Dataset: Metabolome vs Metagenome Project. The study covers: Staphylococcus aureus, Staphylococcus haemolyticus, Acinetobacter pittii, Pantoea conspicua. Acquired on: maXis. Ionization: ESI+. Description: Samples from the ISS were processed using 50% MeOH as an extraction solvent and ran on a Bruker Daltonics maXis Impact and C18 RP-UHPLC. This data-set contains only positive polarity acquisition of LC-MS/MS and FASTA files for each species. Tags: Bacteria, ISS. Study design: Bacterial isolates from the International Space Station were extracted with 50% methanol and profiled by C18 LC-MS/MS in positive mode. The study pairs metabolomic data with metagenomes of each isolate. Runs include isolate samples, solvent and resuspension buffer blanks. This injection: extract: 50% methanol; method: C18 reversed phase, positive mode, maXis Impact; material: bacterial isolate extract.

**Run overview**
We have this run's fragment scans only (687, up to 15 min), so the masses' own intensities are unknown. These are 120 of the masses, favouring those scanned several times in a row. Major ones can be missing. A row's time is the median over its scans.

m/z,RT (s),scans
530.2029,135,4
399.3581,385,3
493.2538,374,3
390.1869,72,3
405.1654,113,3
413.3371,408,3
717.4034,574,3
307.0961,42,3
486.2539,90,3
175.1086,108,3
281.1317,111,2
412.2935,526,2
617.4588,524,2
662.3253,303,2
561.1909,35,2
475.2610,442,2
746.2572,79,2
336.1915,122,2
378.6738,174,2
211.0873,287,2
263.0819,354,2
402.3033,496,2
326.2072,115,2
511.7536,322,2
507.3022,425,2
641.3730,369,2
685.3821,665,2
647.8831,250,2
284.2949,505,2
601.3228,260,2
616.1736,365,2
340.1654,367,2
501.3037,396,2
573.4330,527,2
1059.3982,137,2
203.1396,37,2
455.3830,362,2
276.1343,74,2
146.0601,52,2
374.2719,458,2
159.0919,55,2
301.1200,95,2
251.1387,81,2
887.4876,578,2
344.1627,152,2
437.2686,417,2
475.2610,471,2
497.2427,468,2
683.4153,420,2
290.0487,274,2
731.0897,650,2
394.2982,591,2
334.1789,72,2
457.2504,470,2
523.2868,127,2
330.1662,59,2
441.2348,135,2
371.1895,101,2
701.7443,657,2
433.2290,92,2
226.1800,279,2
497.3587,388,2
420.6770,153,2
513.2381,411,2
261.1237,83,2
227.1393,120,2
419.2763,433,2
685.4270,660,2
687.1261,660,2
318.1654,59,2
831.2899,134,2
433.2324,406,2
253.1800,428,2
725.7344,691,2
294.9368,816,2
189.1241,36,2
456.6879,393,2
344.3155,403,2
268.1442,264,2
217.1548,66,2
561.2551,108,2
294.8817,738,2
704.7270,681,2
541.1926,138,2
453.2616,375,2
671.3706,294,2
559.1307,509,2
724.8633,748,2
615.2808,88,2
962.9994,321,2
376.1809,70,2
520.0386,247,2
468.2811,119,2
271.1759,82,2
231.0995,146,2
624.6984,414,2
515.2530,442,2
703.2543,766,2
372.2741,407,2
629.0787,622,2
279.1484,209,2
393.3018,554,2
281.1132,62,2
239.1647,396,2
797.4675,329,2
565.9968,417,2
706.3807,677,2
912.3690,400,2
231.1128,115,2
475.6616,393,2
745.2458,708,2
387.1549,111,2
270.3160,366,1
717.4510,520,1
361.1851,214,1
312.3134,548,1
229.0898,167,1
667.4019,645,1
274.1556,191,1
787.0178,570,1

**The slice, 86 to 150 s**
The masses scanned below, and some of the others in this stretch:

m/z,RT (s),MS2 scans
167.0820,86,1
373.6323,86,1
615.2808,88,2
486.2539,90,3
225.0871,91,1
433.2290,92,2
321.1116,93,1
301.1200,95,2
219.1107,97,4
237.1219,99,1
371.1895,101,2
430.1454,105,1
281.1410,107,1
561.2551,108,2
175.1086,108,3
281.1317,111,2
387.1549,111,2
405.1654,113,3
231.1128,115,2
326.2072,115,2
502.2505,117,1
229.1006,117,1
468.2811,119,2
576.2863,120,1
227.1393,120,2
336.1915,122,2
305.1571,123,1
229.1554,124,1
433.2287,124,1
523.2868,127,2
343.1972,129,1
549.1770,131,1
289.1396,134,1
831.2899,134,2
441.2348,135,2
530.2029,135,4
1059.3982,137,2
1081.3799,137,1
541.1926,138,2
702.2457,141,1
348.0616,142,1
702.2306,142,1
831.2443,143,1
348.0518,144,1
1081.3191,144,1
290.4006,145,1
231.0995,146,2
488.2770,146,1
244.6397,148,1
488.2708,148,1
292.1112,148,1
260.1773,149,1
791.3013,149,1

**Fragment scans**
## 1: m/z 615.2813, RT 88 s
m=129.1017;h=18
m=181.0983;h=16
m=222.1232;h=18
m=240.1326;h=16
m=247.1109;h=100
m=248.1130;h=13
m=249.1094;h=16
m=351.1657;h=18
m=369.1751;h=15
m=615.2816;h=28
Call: Ion C26H43N6O9S+, likely [M+H]+ of C26H42N6O9S; structure open.
Chance of each structure for C26H42N6O9S [M+H]+:
- CSCCC(NC(=O)C1CCCN1C(=O)C(CCC(=O)O)NC(=O)C(CCCCN)NC(=O)C1CCC(=O)N1)C(=O)O (in silico) 0.21
- none of these 0.79
Assigned peaks:
- m/z 615.2816 C26H43N6O9S+ precursor
- m/z 369.1751 C16H25N4O6+
- m/z 222.1232 C11H16N3O2+
- m/z 129.1017 C6H13N2O+

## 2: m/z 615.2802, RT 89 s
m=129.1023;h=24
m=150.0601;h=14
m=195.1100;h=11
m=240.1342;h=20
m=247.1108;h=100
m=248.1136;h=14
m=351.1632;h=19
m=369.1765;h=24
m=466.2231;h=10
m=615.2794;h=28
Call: Ion C26H43N6O9S+, likely [M+H]+ of C26H42N6O9S; structure open.
Chance of each structure for C26H42N6O9S [M+H]+:
- CSCCC(NC(=O)C1CCCN1C(=O)C(CCC(=O)O)NC(=O)C(CCCCN)NC(=O)C1CCC(=O)N1)C(=O)O (in silico) 0.23
- none of these 0.77
Assigned peaks:
- m/z 615.2794 C26H43N6O9S+ precursor
- m/z 369.1765 C16H25N4O6+
- m/z 240.1342 C11H18N3O3+
- m/z 129.1023 C6H13N2O+

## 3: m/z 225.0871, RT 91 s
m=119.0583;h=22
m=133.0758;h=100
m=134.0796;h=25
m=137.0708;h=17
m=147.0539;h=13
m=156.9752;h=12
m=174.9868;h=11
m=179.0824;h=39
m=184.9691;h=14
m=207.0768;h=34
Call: Ion C10H13N2O4+, likely [M+H]+ of C10H12N2O4; structure open.
Chance of each structure for C10H12N2O4 [M+H]+:
- 3-[5-(2-carboxyethyl)pyrazin-2-yl]propanoic acid, O=C(O)CCc1cnc(CCC(=O)O)cn1 0.21
- none of these 0.79
Assigned peaks:
- m/z 207.0768 C10H11N2O3+ (H2O lost)
- m/z 179.0824 C9H11N2O2+ (CH2O2 lost)
- m/z 137.0708 C7H9N2O+ (C3H4O3 lost)
- m/z 133.0758 C8H9N2+ (C2H4O4 lost)

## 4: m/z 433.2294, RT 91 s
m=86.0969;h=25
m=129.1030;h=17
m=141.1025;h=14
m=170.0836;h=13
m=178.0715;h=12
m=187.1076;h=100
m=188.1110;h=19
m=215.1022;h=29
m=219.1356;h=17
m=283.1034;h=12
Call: By mass alone: 141.1025 C7H13N2O+, 129.1030 C6H13N2O+, 86.0969 C5H12N+. Possible markers: 86.0969 (leucine or isoleucine immonium). No formula scored well. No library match.

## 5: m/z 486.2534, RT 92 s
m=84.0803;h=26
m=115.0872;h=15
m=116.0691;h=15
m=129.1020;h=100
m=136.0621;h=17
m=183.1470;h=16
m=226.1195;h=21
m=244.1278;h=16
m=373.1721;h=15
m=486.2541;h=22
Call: By mass alone: 115.0872 C5H11N2O+, 84.0803 C5H10N+. Possible markers: 84.0803 (lysine or pipecolate immonium). No formula scored well. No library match.

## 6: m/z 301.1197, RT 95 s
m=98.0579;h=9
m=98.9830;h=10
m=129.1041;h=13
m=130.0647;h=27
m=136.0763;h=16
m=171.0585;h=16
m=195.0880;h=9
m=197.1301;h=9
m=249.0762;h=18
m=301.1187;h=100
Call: By mass alone: 136.0763 C8H10NO+, 130.0647 C9H8N+. Possible markers: 136.0763 (tyrosine immonium), 130.0647 (indole methylene). No formula scored well. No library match.

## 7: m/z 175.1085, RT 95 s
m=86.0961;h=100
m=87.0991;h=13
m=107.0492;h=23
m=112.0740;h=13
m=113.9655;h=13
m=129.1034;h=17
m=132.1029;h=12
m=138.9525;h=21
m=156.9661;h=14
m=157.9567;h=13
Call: Ion formula probably C7H15N2O3+.

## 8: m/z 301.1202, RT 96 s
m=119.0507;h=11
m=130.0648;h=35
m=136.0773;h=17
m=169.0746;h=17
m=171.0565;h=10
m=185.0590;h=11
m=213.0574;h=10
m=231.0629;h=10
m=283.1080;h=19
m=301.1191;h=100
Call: Losses from the precursor: H2O to 283.1080. By mass alone: 130.0648 C9H8N+. Possible markers: 130.0648 (indole methylene). No formula scored well. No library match.

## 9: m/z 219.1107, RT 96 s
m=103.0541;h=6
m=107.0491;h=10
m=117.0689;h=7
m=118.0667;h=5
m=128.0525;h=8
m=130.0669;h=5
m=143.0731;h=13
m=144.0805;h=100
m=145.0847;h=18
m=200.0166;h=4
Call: By mass alone: 144.0805 C10H10N+, 117.0689 C9H9+, 103.0541 C8H7+. No formula scored well. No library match.

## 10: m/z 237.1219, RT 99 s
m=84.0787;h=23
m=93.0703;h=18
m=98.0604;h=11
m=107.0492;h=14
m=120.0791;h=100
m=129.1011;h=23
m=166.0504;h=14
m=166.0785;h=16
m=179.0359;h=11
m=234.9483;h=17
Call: Ion formula probably C12H17N2O3+. A better scan would help confirm this.

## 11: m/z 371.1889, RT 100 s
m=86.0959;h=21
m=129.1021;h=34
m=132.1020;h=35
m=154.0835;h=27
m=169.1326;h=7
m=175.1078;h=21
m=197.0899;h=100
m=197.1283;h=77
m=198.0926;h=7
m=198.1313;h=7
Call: By mass alone: 132.1020 C6H14NO2+, 86.0959 C5H12N+. Possible markers: 86.0959 (leucine or isoleucine immonium). No formula scored well. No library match.

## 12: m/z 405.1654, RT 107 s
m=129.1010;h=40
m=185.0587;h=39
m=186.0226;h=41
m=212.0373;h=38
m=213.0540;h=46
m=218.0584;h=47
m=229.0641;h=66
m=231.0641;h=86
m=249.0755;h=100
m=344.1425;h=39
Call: No formula scored well. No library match.

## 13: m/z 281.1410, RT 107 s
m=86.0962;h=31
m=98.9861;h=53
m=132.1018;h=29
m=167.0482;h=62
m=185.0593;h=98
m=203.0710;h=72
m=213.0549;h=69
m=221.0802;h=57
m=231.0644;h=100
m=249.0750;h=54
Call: By mass alone: 86.0962 C5H12N+. Possible markers: 86.0962 (leucine or isoleucine immonium). No formula scored well. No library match.

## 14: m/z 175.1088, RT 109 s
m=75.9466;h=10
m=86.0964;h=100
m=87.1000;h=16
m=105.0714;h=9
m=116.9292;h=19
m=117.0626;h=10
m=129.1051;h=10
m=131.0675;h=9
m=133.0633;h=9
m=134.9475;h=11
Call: Composition C7H15N2O3+; not identified further. A better scan would help confirm this.
Assigned peaks:
- m/z 86.0964 C5H12N+ (C2H3NO3 lost)

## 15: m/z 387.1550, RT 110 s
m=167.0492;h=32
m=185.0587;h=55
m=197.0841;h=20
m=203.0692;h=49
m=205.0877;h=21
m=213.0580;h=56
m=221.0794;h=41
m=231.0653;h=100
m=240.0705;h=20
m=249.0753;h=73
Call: No formula scored well. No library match.

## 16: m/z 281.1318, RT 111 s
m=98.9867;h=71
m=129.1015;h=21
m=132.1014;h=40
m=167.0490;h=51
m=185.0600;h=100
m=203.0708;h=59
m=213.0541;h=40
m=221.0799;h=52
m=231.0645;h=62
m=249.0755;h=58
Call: No formula scored well. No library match.

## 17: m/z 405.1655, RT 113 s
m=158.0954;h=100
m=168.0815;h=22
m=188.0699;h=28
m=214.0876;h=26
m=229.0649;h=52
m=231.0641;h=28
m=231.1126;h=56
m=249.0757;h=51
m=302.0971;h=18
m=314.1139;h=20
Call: By mass alone: 158.0954 C11H12N+. No formula scored well. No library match.

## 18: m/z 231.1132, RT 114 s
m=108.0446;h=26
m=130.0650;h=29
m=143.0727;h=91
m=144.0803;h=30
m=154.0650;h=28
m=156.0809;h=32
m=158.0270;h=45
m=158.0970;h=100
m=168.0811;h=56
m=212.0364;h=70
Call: [M+H]+ of C13H14N2O2; probably Tetrahydroharman-3-carboxylic acid, CC1NC(C(=O)O)Cc2c1[nH]c1ccccc21 or a near isomer.
Chance of each structure for C13H14N2O2 [M+H]+:
- Tetrahydroharman-3-carboxylic acid, CC1NC(C(=O)O)Cc2c1[nH]c1ccccc21 0.44
- CC1c2c([nH]c3ccccc23)CNC1C(=O)O 0.04
- CC1NCC(C(=O)O)c2c1[nH]c1ccccc21 0.04
- none of these 0.48
Assigned peaks:
- m/z 168.0811 C12H10N+ (CH5NO2 lost)
- m/z 158.0970 C11H12N+ (C2H3NO2 lost)
- m/z 156.0809 C11H10N+ (C2H5NO2 lost)
- m/z 154.0650 C11H8N+ (C2H7NO2 lost)
- m/z 144.0803 C10H10N+ (C3H5NO2 lost)
- m/z 143.0727 C10H9N+•
- m/z 130.0650 C9H8N+ (C4H7NO2 lost)
- m/z 108.0446 C6H6NO+ (C7H9NO lost)

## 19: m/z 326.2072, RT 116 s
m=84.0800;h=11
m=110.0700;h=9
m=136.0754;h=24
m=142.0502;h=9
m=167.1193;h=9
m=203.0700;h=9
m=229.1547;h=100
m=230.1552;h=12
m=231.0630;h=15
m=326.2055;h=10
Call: Ion C16H28N3O4+, likely [M+H]+ of C16H27N3O4; structure open. A better scan would help confirm this.
Chance of each structure for C16H27N3O4 [M+H]+:
- Pro-Pro-Ile, CCC(C)C(NC(=O)C1CCCN1C(=O)C1CCCN1)C(=O)O 0.14
- Pro-Pro-Leu, CC(C)CC(NC(=O)C1CCCN1C(=O)C1CCCN1)C(=O)O 0.13
- CC(C)C(NC(=O)C1CCN(C(=O)C2CCCN2)CC1)C(=O)O 0.05
- none of these 0.68
Assigned peaks:
- m/z 326.2055 C16H28N3O4+ precursor
- m/z 229.1547 C11H21N2O3+ (C5H7NO lost)
- m/z 142.0502 C6H8NO3+ (C10H20N2O lost)
- m/z 136.0754 C8H10NO+ (C8H18N2O3 lost)
- m/z 84.0800 C5H10N+

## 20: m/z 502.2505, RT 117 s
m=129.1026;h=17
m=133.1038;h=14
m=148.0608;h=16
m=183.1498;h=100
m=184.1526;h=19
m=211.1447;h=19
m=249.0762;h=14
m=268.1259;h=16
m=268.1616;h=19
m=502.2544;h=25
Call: By mass alone: 129.1026 C6H13N2O+. No formula scored well. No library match.

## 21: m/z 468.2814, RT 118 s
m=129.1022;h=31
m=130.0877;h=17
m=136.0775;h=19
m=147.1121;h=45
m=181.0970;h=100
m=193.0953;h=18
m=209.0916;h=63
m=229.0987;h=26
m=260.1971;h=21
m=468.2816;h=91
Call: Ion formula probably C22H38N5O6+.
Chance of each structure for C22H37N5O6 [M+H]+:
- CC(C)CC(NC(=O)C1CCCN1C(=O)C1CCC(=O)N1)C(=O)NC(CCCCN)C(=O)O (in silico) 0.11
- CC(C)CC(NC(=O)C(CCCCN)NC(=O)C1CCCN1C(=O)C1CCC(=O)N1)C(=O)O (in silico) 0.04
- none of these 0.85
Assigned peaks:
- m/z 468.2816 C22H38N5O6+ precursor
- m/z 260.1971 C12H26N3O3+
- m/z 209.0916 C10H13N2O3+
- m/z 181.0970 C9H13N2O2+
- m/z 147.1121 C6H15N2O2+
- m/z 129.1022 C6H13N2O+

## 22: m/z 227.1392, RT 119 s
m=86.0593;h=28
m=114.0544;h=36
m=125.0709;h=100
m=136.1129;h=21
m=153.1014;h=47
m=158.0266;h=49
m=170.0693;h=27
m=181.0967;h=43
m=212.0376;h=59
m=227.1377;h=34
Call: Ion C11H19N2O3+, likely [M+H]+ of C11H18N2O3; structure open.
Assigned peaks:
- m/z 227.1377 C11H19N2O3+ precursor
- m/z 181.0967 C9H13N2O2+ (C2H6O lost)
- m/z 170.0693 C7H10N2O3+•
- m/z 153.1014 C8H13N2O+ (C3H6O2 lost)
- m/z 136.1129 C9H14N+ (C2H5NO3 lost)
- m/z 125.0709 C6H9N2O+ (C5H10O2 lost)
- m/z 114.0544 C5H8NO2+ (C6H11NO lost)
- m/z 86.0593 C4H8NO+ (C7H11NO2 lost)

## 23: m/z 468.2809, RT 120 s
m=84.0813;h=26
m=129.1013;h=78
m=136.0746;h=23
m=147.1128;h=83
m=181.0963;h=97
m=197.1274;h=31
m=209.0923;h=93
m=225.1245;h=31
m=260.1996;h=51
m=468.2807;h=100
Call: Ion formula probably C22H38N5O6+. A better scan would help confirm this.
Chance of each structure for C22H37N5O6 [M+H]+:
- CC(C)CC(NC(=O)C1CCCN1C(=O)C1CCC(=O)N1)C(=O)NC(CCCCN)C(=O)O (in silico) 0.08
- CC(C)CC(NC(=O)C(CCCCN)NC(=O)C1CCCN1C(=O)C1CCC(=O)N1)C(=O)O (in silico) 0.03
- none of these 0.89
Assigned peaks:
- m/z 468.2807 C22H38N5O6+ precursor
- m/z 260.1996 C17H26NO+
- m/z 225.1245 C14H15N3+•
- m/z 209.0923 C10H13N2O3+
- m/z 197.1274 C10H17N2O2+
- m/z 181.0963 C9H13N2O2+
- m/z 147.1128 C6H15N2O2+
- m/z 136.0746 C8H10NO+
- m/z 129.1013 C6H13N2O+
- m/z 84.0813 C5H10N+

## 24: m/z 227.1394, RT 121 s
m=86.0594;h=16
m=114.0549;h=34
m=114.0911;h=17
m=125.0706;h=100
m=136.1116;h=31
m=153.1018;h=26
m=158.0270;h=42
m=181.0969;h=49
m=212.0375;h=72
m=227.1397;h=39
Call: Ion C11H19N2O3+, likely [M+H]+ of C11H18N2O3; structure open. Likely class: Carboxylic acids and derivatives.
Assigned peaks:
- m/z 227.1397 C11H19N2O3+ precursor
- m/z 181.0969 C9H13N2O2+ (C2H6O lost)
- m/z 153.1018 C8H13N2O+ (C3H6O2 lost)
- m/z 136.1116 C9H14N+ (C2H5NO3 lost)
- m/z 125.0706 C6H9N2O+ (C5H10O2 lost)
- m/z 114.0911 C6H12NO+ (C5H7NO2 lost)
- m/z 114.0549 C5H8NO2+ (C6H11NO lost)
- m/z 86.0594 C4H8NO+ (C7H11NO2 lost)

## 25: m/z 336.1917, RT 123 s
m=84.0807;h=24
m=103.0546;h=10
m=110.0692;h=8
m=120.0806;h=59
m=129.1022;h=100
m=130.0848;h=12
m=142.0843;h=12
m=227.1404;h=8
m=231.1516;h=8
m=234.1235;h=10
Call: Ion C17H26N3O4+, likely [M+H]+ of C17H25N3O4; structure open.
Chance of each structure for C17H25N3O4 [M+H]+:
- CC(=O)NC(Cc1ccccc1)C(=O)NC(CCCCN)C(=O)O 0.38
- none of these 0.62
Assigned peaks:
- m/z 234.1235 C12H16N3O2+ (C5H10O2 lost)
- m/z 129.1022 C6H13N2O+
- m/z 120.0806 C8H10N+
- m/z 103.0546 C8H7+
- m/z 84.0807 C5H10N+

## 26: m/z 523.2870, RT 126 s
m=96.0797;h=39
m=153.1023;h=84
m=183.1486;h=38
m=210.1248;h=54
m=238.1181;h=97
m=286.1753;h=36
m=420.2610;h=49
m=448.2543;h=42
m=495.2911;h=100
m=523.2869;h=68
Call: Losses from the precursor: CO to 495.2911, C2H5NO2 to 448.2543. By mass alone: 153.1023 C8H13N2O+. No formula scored well. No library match.

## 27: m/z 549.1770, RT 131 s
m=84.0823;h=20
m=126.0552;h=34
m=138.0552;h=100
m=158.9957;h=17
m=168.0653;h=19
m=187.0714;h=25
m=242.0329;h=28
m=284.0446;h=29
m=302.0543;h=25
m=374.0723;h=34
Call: By mass alone: 138.0552 C7H8NO2+, 126.0552 C6H8NO2+. No formula scored well. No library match.

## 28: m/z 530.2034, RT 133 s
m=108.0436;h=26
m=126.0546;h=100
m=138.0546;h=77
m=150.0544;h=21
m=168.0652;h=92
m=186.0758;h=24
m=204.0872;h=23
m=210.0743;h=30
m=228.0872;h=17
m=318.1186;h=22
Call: No formula scored well. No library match.

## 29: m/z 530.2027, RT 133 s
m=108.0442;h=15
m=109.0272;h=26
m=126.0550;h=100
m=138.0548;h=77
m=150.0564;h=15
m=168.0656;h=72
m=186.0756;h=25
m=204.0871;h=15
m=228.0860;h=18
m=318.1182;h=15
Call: No formula scored well. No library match.

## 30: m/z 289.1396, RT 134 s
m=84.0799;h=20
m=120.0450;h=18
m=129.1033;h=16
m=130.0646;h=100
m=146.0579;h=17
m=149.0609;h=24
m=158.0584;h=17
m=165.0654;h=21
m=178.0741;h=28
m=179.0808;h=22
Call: By mass alone: 84.0799 C5H10N+. Possible markers: 84.0799 (lysine or pipecolate immonium). Formula candidates: C12H21N2O6+, score 0.14. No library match.

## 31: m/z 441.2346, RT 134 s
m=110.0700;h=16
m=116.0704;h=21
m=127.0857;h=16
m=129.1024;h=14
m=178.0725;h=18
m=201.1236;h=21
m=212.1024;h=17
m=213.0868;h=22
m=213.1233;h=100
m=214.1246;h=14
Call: By mass alone: 129.1024 C6H13N2O+, 116.0704 C5H10NO2+. No formula scored well. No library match.

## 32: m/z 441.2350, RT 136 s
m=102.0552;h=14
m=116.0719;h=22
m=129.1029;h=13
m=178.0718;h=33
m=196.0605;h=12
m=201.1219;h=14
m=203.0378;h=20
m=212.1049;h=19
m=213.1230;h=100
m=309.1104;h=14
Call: Ion formula probably C20H33N4O7+. The call may need more than this one scan.
Assigned peaks:
- m/z 309.1104 C17H15N3O3+•
- m/z 213.1230 C10H17N2O3+
- m/z 201.1219 C9H17N2O3+
- m/z 196.0605 C9H10NO4+
- m/z 178.0718 C6H12NO5+
- m/z 129.1029 C6H13N2O+
- m/z 102.0552 C4H8NO2+

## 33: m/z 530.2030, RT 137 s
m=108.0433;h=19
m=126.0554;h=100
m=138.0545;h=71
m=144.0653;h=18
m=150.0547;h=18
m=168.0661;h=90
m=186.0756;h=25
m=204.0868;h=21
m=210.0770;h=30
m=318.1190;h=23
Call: By mass alone: 168.0661 C8H10NO3+, 144.0653 C6H10NO3+, 126.0554 C6H8NO2+. No formula scored well. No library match.

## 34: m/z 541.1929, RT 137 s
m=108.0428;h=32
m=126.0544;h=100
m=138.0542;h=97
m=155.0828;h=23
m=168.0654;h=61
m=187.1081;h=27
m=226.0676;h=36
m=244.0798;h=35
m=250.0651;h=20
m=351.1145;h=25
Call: No formula scored well. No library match.

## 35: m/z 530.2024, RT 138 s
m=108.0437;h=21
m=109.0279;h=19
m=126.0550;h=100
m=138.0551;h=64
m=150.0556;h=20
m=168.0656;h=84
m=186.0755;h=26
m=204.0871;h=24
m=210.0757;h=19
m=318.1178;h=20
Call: By mass alone: 168.0656 C8H10NO3+, 138.0551 C7H8NO2+, 126.0550 C6H8NO2+. No formula scored well. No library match.

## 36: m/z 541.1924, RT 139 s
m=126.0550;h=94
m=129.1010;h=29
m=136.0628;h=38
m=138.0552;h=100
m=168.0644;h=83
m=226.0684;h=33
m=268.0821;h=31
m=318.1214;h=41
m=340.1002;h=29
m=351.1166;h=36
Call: By mass alone: 138.0552 C7H8NO2+, 126.0550 C6H8NO2+. No formula scored well. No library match.

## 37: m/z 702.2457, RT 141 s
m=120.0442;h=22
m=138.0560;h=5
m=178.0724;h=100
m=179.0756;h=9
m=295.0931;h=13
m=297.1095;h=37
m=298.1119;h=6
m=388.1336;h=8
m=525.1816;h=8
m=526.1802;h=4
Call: Ion formula probably C29H36N9O12+.
Chance of each structure for C29H35N9O12 [M+H]+:
- Nc1nc2c(c(=O)[nH]1)N=C(CNc1ccc(C(=O)NC(CCC(=O)NC(CCC(=O)NC(CCC(=O)O)C(=O)O)C(=O)O)C(=O)O)cc1)CN2 0.32
- none of these 0.68
Assigned peaks:
- m/z 178.0724 C7H8N5O+
- m/z 120.0442 C7H6NO+

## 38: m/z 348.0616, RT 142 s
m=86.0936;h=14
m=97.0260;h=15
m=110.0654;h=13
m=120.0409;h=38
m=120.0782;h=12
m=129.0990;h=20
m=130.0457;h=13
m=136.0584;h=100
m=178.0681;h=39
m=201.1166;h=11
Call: Formula candidates: C16H12F2N3O2S+, score 0.89. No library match.

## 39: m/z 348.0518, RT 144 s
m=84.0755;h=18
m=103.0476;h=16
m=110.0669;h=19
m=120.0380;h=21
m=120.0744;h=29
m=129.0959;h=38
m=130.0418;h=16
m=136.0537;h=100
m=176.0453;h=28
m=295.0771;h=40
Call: No formula scored well. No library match.

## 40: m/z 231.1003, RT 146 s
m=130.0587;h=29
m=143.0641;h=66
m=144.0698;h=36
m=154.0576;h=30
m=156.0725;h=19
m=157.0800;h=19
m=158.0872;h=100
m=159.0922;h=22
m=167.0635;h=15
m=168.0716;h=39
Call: No formula scored well. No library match.

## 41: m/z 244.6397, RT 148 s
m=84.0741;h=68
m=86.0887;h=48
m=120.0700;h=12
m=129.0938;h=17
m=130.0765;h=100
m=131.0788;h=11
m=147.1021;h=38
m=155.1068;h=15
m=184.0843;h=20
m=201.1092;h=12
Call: No formula scored well. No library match.

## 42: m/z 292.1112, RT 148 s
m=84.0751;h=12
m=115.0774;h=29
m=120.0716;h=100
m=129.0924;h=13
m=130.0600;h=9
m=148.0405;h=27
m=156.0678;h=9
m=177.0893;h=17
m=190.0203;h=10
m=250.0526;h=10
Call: Ion formula probably C14H18N3O2S+.
Assigned peaks:
- m/z 190.0203 C9H6N2OS+•
- m/z 177.0893 C9H11N3O+•
- m/z 130.0600 C4H8N3O2+ (C10H10S lost)

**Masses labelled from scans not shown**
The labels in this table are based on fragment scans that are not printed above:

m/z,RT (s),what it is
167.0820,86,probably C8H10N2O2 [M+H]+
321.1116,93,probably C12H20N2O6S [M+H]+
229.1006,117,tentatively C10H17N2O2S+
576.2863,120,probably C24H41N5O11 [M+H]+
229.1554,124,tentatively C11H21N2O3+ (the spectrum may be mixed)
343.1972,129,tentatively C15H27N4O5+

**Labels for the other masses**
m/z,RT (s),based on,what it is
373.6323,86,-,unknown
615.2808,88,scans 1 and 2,probably C26H42N6O9S [M+H]+
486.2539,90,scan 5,unknown
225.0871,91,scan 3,probably C10H12N2O4 [M+H]+
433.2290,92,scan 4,unknown
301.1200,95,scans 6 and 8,unknown
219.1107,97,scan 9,unknown
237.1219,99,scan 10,tentatively C12H17N2O3+
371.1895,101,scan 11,unknown
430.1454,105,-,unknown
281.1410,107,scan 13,unknown
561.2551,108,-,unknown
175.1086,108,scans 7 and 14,tentatively C7H15N2O3+
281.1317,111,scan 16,unknown
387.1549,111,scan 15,unknown
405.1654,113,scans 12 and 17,unknown
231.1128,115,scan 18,"likely Tetrahydroharman-3-carboxylic acid or an isomer, C13H14N2O2 [M+H]+"
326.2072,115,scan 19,probably C16H27N3O4 [M+H]+
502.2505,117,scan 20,unknown
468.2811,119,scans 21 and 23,tentatively C22H38N5O6+
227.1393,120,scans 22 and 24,probably C11H18N2O3 [M+H]+
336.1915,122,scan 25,probably C17H25N3O4 [M+H]+
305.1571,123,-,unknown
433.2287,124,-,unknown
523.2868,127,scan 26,unknown
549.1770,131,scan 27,unknown
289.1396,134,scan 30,unknown
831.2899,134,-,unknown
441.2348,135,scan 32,tentatively C20H33N4O7+
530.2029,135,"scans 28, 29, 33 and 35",unknown
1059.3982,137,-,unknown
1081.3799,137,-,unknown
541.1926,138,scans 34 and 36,unknown
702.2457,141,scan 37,tentatively C29H36N9O12+
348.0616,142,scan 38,unknown
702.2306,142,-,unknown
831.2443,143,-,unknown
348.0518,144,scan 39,unknown
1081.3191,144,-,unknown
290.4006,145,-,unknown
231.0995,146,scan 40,unknown
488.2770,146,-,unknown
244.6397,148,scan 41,unknown
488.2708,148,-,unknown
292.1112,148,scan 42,tentatively C14H18N3O2S+
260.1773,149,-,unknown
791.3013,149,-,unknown